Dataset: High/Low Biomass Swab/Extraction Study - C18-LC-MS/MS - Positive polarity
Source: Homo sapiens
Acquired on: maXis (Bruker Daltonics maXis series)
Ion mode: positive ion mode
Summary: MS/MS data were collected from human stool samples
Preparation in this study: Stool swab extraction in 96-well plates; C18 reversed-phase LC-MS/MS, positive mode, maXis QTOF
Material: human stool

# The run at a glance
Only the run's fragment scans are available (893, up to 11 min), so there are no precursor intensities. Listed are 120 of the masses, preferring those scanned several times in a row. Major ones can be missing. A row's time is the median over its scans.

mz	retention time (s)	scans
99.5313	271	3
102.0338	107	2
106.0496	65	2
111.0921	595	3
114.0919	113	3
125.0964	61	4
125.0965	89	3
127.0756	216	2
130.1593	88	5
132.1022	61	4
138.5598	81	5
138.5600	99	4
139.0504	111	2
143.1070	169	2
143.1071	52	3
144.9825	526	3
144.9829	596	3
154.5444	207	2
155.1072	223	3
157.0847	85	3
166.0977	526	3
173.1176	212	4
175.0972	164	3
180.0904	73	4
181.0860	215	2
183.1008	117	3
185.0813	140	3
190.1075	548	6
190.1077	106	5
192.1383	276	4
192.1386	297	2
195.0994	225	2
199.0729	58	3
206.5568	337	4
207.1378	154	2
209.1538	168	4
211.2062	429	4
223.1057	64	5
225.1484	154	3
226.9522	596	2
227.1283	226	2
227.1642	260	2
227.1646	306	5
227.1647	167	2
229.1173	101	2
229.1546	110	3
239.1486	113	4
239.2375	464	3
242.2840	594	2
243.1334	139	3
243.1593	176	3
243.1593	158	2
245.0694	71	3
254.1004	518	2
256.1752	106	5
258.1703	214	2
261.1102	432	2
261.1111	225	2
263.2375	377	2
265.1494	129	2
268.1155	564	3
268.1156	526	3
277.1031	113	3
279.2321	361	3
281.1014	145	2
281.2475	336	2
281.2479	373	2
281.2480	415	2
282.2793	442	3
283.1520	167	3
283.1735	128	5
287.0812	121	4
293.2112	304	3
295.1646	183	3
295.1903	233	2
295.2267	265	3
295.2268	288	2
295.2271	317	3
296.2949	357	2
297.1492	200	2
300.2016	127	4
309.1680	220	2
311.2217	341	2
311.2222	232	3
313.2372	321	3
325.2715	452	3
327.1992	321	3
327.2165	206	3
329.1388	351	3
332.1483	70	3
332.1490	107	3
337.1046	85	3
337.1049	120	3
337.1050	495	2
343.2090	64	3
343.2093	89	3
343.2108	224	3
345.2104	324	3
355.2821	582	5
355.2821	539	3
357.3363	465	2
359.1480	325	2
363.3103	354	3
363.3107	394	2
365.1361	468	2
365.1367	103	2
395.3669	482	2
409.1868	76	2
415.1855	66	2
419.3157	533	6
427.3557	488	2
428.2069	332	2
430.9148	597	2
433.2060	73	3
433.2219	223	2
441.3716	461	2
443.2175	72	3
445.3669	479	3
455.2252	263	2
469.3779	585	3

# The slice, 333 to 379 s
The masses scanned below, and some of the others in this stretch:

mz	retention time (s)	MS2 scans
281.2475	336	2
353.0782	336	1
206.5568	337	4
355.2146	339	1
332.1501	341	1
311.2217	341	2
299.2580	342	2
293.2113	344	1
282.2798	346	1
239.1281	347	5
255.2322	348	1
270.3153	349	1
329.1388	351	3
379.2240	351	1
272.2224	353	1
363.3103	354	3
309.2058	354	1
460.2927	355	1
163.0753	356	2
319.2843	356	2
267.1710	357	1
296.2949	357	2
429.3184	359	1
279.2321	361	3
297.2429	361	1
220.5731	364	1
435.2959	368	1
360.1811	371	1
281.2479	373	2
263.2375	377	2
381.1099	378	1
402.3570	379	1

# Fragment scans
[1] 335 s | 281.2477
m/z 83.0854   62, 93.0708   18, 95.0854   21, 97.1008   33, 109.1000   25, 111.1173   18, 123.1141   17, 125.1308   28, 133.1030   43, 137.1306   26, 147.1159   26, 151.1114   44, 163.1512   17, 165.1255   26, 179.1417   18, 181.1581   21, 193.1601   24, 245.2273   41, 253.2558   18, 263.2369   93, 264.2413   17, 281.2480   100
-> Probably FA 18:2, C18H32O2, as [M+H]+.
Annotated peaks: 281.2480 C18H33O2+ precursor | 263.2369 C18H31O+ loss of H2O | 245.2273 C18H29+ loss of 2 H2O | 193.1601 C13H21O+ loss of C5H12O | 181.1581 C12H21O+ | 179.1417 C12H19O+ | 151.1114 C10H15O+ | 147.1159 C11H15+ | 111.1173 C8H15+ | 109.1000 C8H13+ | 97.1008 C7H13+ | 95.0854 C7H11+ | 93.0708 C7H9+ | 83.0854 C6H11+

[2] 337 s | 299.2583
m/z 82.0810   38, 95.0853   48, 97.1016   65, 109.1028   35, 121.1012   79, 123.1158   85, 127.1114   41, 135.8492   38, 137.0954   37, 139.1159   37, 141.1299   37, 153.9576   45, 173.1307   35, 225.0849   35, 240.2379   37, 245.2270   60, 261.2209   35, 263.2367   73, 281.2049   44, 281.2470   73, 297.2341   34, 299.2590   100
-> Composition C18H35O3+; not identified further. Much of the strong signal is not assigned to this ion.

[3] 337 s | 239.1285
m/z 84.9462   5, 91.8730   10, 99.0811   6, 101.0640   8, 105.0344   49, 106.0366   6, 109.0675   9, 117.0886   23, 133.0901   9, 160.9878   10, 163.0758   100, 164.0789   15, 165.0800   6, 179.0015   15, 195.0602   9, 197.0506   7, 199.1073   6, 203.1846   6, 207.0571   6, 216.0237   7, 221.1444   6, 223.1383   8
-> C13H19O4+; most likely C13H18O4 as [M+H]+. No structure assigned. Class: Benzene and substituted derivatives.
Annotated peaks: 163.0758 C10H11O2+ loss of C3H8O2 | 105.0344 C7H5O+ | 99.0811 C6H11O+
Candidates for C13H18O4 [M+H]+, with the chance of each: 38% 1-(2-hydroxypropoxy)propan-2-yl benzoate, CC(O)COCC(C)OC(=O)c1ccccc1 | 9% 1-(1-hydroxypropan-2-yloxy)propan-2-yl benzoate, CC(CO)OCC(C)OC(=O)c1ccccc1 | 53% something else

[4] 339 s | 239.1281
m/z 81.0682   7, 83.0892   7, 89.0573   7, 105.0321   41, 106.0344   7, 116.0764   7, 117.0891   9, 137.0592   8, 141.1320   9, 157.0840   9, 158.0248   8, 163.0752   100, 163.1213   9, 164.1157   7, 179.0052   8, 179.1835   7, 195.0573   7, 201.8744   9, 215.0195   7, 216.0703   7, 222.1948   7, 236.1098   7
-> C13H19O4+; most likely C13H18O4 as [M+H]+. No structure assigned. Class: Benzene and substituted derivatives.
Annotated peaks: 163.0752 C10H11O2+ loss of C3H8O2 | 137.0592 C8H9O2+ | 105.0321 C7H5O+
Candidates for C13H18O4 [M+H]+, with the chance of each: 29% 1-(2-hydroxypropoxy)propan-2-yl benzoate, CC(O)COCC(C)OC(=O)c1ccccc1 | 7% 1-(1-hydroxypropan-2-yloxy)propan-2-yl benzoate, CC(CO)OCC(C)OC(=O)c1ccccc1 | 64% something else

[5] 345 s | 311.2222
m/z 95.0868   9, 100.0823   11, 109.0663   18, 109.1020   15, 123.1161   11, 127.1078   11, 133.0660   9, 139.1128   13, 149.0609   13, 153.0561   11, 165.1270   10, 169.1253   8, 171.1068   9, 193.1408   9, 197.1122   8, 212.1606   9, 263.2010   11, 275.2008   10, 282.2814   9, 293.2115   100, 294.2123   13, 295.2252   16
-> Composition C18H31O4+; not identified further.
Annotated peaks: 293.2115 C18H29O3+ loss of H2O | 275.2008 C18H27O2+ loss of 2 H2O | 263.2010 C17H27O2+ loss of CH4O2 | 165.1270 C11H17O+ | 153.0561 C8H9O3+ | 149.0609 C9H9O2+ | 139.1128 C9H15O+ | 133.0660 C9H9O+ | 123.1161 C9H15+ | 109.1020 C8H13+ | 109.0663 C7H9O+ | 95.0868 C7H11+

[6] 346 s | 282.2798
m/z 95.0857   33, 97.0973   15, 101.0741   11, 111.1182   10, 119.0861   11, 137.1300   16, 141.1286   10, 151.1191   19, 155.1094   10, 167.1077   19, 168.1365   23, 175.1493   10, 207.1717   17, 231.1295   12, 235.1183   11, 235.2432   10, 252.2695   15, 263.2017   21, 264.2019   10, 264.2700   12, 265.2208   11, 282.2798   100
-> Best ion formula, uncertain: C18H36NO+.

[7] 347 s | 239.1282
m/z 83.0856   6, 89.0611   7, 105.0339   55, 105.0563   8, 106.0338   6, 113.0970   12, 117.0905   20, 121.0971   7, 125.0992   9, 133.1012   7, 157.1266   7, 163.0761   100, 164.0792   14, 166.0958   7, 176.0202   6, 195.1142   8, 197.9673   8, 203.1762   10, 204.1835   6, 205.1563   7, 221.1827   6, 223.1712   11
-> C13H19O4+; most likely C13H18O4 as [M+H]+. No structure assigned.
Annotated peaks: 163.0761 C10H11O2+ loss of C3H8O2 | 133.1012 C10H13+ | 117.0905 C6H13O2+ | 113.0970 C7H13O+ | 105.0339 C7H5O+ | 89.0611 C4H9O2+ | 83.0856 C6H11+
Candidates for C13H18O4 [M+H]+, with the chance of each: 38% 1-(2-hydroxypropoxy)propan-2-yl benzoate, CC(O)COCC(C)OC(=O)c1ccccc1 | 9% 1-(1-hydroxypropan-2-yloxy)propan-2-yl benzoate, CC(CO)OCC(C)OC(=O)c1ccccc1 | 53% something else

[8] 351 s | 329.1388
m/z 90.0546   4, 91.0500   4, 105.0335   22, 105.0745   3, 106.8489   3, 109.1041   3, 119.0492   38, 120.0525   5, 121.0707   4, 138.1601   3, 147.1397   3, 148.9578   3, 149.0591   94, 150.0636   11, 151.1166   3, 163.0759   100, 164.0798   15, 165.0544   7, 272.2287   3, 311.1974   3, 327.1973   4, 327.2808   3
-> [M+H]+ of C19H20O5; best candidate, uncertain: 2-(2-benzoyloxyethoxy)ethyl 4-methylbenzoate, Cc1ccc(C(=O)OCCOCCOC(=O)c2ccccc2)cc1. Class: Benzene and substituted derivatives.
Annotated peaks: 165.0544 C9H9O3+ | 163.0759 C10H11O2+ | 149.0591 C9H9O2+ | 119.0492 C8H7O+ | 105.0335 C7H5O+
Candidates for C19H20O5 [M+H]+, with the chance of each: 59% 2-(2-benzoyloxyethoxy)ethyl 4-methylbenzoate, Cc1ccc(C(=O)OCCOCCOC(=O)c2ccccc2)cc1 | 41% something else

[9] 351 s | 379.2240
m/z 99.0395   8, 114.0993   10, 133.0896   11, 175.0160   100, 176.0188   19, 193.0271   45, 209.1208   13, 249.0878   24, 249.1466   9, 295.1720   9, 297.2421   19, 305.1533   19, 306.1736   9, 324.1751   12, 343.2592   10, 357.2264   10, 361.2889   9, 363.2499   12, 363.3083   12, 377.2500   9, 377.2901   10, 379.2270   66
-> No confident formula. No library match.

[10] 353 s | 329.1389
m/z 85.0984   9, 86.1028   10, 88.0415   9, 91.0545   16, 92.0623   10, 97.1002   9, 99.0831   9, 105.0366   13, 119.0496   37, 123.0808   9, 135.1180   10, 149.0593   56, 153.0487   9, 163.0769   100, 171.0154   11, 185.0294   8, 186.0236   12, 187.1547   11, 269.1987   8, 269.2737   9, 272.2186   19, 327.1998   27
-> Best ion formula, uncertain: C19H21O5+.
Annotated peaks: 163.0769 C10H11O2+ | 149.0593 C9H9O2+ | 135.1180 C10H15+ | 123.0808 C8H11O+ | 119.0496 C8H7O+ | 97.1002 C7H13+ | 91.0545 C7H7+

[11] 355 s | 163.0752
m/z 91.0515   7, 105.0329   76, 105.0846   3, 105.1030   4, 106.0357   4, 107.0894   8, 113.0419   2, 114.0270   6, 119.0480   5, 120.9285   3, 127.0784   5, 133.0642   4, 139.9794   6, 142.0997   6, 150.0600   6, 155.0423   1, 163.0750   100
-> C10H11O2+; most likely C10H10O2 as [M+H]+. No structure assigned.
Annotated peaks: 163.0750 C10H11O2+ precursor | 133.0642 C9H9O+ loss of CH2O | 119.0480 C8H7O+ loss of C2H4O | 105.0329 C7H5O+ loss of C3H6O
Candidates for C10H10O2 [M+H]+, with the chance of each: 17% Benzoylacetone, CC(=O)CC(=O)c1ccccc1 | 17% 3-methyl-2,4-benzodioxepine, CC1OC=c2ccccc2=CO1 | 13% 5-ethoxy-2-benzofuran, CCOc1ccc2cocc2c1 | 13% Allyl benzoate, C=CCOC(=O)c1ccccc1 | 40% something else

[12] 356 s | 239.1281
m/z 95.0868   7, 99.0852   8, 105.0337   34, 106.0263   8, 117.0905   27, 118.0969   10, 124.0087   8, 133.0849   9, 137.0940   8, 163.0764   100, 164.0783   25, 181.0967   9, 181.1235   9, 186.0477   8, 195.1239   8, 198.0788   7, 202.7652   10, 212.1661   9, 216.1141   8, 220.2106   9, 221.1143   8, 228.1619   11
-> C13H19O4+; most likely C13H18O4 as [M+H]+. No structure assigned.
Annotated peaks: 181.1235 C11H17O2+ loss of C2H2O2 | 163.0764 C10H11O2+ loss of C3H8O2 | 133.0849 C6H13O3+ | 117.0905 C6H13O2+ | 105.0337 C7H5O+ | 95.0868 C7H11+
Candidates for C13H18O4 [M+H]+, with the chance of each: 38% 1-(2-hydroxypropoxy)propan-2-yl benzoate, CC(O)COCC(C)OC(=O)c1ccccc1 | 9% 1-(1-hydroxypropan-2-yloxy)propan-2-yl benzoate, CC(CO)OCC(C)OC(=O)c1ccccc1 | 53% something else

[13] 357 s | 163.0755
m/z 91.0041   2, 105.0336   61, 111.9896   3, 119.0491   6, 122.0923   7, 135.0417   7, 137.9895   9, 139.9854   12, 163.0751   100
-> C10H11O2+; most likely C10H10O2 as [M+H]+. No structure assigned.
Annotated peaks: 163.0751 C10H11O2+ precursor | 119.0491 C8H7O+ loss of C2H4O | 105.0336 C7H5O+ loss of C3H6O
Candidates for C10H10O2 [M+H]+, with the chance of each: 24% 3-methyl-2,4-benzodioxepine, CC1OC=c2ccccc2=CO1 | 6% Benzoylacetone, CC(=O)CC(=O)c1ccccc1 | 5% 1-(7-methoxycyclohepta-1,3,4,6-tetraen-1-yl)ethanone, COC1=CC=C=CC=C1C(C)=O | 4% Allyl benzoate, C=CCOC(=O)c1ccccc1 | 61% something else

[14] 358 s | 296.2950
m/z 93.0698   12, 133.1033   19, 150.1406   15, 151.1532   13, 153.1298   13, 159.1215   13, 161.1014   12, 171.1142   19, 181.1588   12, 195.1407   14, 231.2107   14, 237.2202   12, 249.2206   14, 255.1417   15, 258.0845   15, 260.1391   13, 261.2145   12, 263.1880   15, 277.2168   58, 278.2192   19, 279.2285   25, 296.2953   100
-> Losses from the precursor: C3H9N to 237.2202. No confident formula. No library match.

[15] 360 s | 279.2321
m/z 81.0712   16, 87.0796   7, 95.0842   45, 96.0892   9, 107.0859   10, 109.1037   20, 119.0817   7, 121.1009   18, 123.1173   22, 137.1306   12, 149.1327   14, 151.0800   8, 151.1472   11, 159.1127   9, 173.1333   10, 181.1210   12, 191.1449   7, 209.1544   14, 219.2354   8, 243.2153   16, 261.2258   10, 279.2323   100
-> Composition C18H31O2+; not identified further.
Annotated peaks: 279.2323 C18H31O2+ precursor | 209.1544 C13H21O2+ loss of C5H10 | 191.1449 C13H19O+ loss of C5H12O | 181.1210 C11H17O2+ loss of C7H14 | 151.1472 C11H19+ | 149.1327 C11H17+ | 123.1173 C9H15+ | 121.1009 C9H13+ | 107.0859 C8H11+ | 95.0842 C7H11+ | 87.0796 C5H11O+ | 81.0712 C6H9+

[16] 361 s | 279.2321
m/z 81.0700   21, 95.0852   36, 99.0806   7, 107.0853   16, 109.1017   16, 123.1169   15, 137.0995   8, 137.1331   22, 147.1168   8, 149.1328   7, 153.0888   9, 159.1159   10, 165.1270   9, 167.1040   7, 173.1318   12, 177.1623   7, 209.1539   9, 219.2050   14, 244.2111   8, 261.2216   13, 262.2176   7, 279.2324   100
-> Composition C18H31O2+; not identified further.
Annotated peaks: 279.2324 C18H31O2+ precursor | 261.2216 C18H29O+ loss of H2O | 209.1539 C13H21O2+ loss of C5H10 | 177.1623 C13H21+ | 165.1270 C11H17O+ | 149.1328 C11H17+ | 147.1168 C11H15+ | 137.1331 C10H17+ | 123.1169 C9H15+ | 109.1017 C8H13+ | 107.0853 C8H11+ | 99.0806 C6H11O+ | 95.0852 C7H11+ | 81.0700 C6H9+

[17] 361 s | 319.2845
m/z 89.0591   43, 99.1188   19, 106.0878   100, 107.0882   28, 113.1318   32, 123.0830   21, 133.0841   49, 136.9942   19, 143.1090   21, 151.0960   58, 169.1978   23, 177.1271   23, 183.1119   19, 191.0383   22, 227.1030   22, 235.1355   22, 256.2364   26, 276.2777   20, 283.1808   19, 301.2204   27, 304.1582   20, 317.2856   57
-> Best ion formula, uncertain: C18H39O4+. This scan alone may not settle the call. Much of the strong signal is not assigned to this ion.

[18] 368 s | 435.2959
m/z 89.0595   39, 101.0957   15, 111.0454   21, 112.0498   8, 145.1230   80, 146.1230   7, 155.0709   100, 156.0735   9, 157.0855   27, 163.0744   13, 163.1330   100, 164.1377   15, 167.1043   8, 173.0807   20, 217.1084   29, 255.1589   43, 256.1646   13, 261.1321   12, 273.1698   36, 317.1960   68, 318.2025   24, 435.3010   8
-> Formula C22H42O8, ion [M+H]+. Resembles Bis[2-(2-butoxyethoxy)ethyl] hexandioate (C(CCC(=O)OCCOCCOCCCC)CC(=O)OCCOCCOCCCC) but not peak for peak; possibly an isomer.
Annotated peaks: 317.1960 C16H29O6+ | 273.1698 C14H25O5+ | 261.1321 C12H21O6+ | 217.1084 C10H17O5+ | 173.0807 C8H13O4+ | 163.1330 C8H19O3+ | 157.0855 C8H13O3+ | 155.0709 C8H11O3+ | 145.1230 C8H17O2+ | 111.0454 C6H7O2+ | 101.0957 C6H13O+ | 89.0595 C4H9O2+

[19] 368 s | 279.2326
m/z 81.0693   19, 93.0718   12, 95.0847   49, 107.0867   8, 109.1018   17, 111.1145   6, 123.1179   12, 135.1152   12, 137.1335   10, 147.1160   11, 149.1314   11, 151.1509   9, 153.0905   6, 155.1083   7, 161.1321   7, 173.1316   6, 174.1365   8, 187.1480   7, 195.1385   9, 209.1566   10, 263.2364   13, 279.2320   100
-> Probably FA 18:3, C18H30O2, as [M+H]+.
Annotated peaks: 279.2320 C18H31O2+ precursor | 195.1385 C12H19O2+ loss of C6H12 | 161.1321 C12H17+ | 155.1083 C9H15O2+ | 153.0905 C9H13O2+ | 149.1314 C11H17+ | 147.1160 C11H15+ | 137.1335 C10H17+ | 123.1179 C9H15+ | 109.1018 C8H13+ | 107.0867 C8H11+ | 95.0847 C7H11+ | 81.0693 C6H9+

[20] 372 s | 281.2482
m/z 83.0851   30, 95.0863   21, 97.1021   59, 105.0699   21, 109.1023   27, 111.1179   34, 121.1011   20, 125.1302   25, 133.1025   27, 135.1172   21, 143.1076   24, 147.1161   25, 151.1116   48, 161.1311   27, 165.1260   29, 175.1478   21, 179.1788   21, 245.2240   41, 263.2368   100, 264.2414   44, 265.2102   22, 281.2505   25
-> Composition C18H33O2+; not identified further.
Annotated peaks: 281.2505 C18H33O2+ precursor | 263.2368 C18H31O+ loss of H2O | 179.1788 C13H23+ | 165.1260 C11H17O+ | 151.1116 C10H15O+ | 147.1161 C11H15+ | 143.1076 C8H15O2+ | 135.1172 C10H15+ | 133.1025 C10H13+ | 121.1011 C9H13+ | 111.1179 C8H15+ | 109.1023 C8H13+ | 105.0699 C8H9+ | 97.1021 C7H13+ | 95.0863 C7H11+ | 83.0851 C6H11+

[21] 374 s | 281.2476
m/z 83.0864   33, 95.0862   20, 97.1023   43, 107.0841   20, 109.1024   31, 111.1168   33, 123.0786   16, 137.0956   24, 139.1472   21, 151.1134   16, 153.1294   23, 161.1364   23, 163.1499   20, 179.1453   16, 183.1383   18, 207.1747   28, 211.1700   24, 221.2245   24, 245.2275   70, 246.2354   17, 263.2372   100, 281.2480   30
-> Composition C18H33O2+; not identified further.
Annotated peaks: 281.2480 C18H33O2+ precursor | 263.2372 C18H31O+ loss of H2O | 245.2275 C18H29+ loss of 2 H2O | 221.2245 C16H29+ loss of C2H4O2 | 211.1700 C13H23O2+ loss of C5H10 | 207.1747 C14H23O+ loss of C4H10O | 183.1383 C11H19O2+ loss of C7H14 | 139.1472 C10H19+ | 137.0956 C9H13O+ | 111.1168 C8H15+ | 109.1024 C8H13+ | 97.1023 C7H13+ | 95.0862 C7H11+ | 83.0864 C6H11+

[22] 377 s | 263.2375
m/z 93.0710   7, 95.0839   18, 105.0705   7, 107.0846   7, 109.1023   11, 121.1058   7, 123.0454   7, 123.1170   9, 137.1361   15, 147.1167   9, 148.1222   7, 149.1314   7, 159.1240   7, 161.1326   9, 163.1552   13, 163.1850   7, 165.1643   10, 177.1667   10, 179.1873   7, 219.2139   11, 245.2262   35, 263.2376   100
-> Composition C18H31O+; not identified further.

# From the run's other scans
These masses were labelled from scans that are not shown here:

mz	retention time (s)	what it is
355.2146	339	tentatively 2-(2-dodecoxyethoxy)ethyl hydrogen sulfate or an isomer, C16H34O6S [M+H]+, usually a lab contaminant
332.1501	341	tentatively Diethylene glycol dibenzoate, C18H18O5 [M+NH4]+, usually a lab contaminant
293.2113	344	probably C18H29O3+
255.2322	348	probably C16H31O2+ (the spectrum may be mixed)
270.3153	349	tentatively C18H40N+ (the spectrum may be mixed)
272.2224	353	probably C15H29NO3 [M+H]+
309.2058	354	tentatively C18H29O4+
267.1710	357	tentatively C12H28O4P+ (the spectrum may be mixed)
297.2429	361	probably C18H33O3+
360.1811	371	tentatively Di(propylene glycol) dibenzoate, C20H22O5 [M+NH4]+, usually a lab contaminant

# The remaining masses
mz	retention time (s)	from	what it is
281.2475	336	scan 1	likely FA 18:2, C18H32O2 [M+H]+
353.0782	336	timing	probably [M+K]+ of the molecule that gives 332.1501 (tentatively Diethylene glycol dibenzoate), usually a lab contaminant
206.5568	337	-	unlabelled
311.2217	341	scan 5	C18H31O4+
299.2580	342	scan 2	probably C18H35O3+ (the spectrum may be mixed)
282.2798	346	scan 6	tentatively C18H36NO+
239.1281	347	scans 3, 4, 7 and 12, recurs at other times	probably C13H18O4 [M+H]+ (perhaps background, or a peak's tail)
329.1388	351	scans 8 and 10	tentatively 2-(2-benzoyloxyethoxy)ethyl 4-methylbenzoate, C19H20O5 [M+H]+, usually a lab contaminant
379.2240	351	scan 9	unlabelled
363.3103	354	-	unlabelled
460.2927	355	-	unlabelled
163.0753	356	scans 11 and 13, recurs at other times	probably C10H10O2 [M+H]+ (perhaps background, or a peak's tail)
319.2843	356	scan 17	tentatively C18H39O4+ (the spectrum may be mixed)
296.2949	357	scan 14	unlabelled
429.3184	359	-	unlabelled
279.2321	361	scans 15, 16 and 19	likely FA 18:3, C18H30O2 [M+H]+
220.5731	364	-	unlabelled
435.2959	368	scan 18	tentatively Bis[2-(2-butoxyethoxy)ethyl] hexandioate or an isomer, C22H42O8 [M+H]+, usually a lab contaminant
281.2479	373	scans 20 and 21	C18H33O2+
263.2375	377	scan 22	probably C18H31O+
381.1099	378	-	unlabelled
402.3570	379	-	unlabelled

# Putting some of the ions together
- At 341 s, 2 masses probably come from one molecule, tentatively Diethylene glycol dibenzoate (C18H18O5), usually a lab contaminant: 332.1501 [M+NH4]+ and 353.0782 [M+K]+.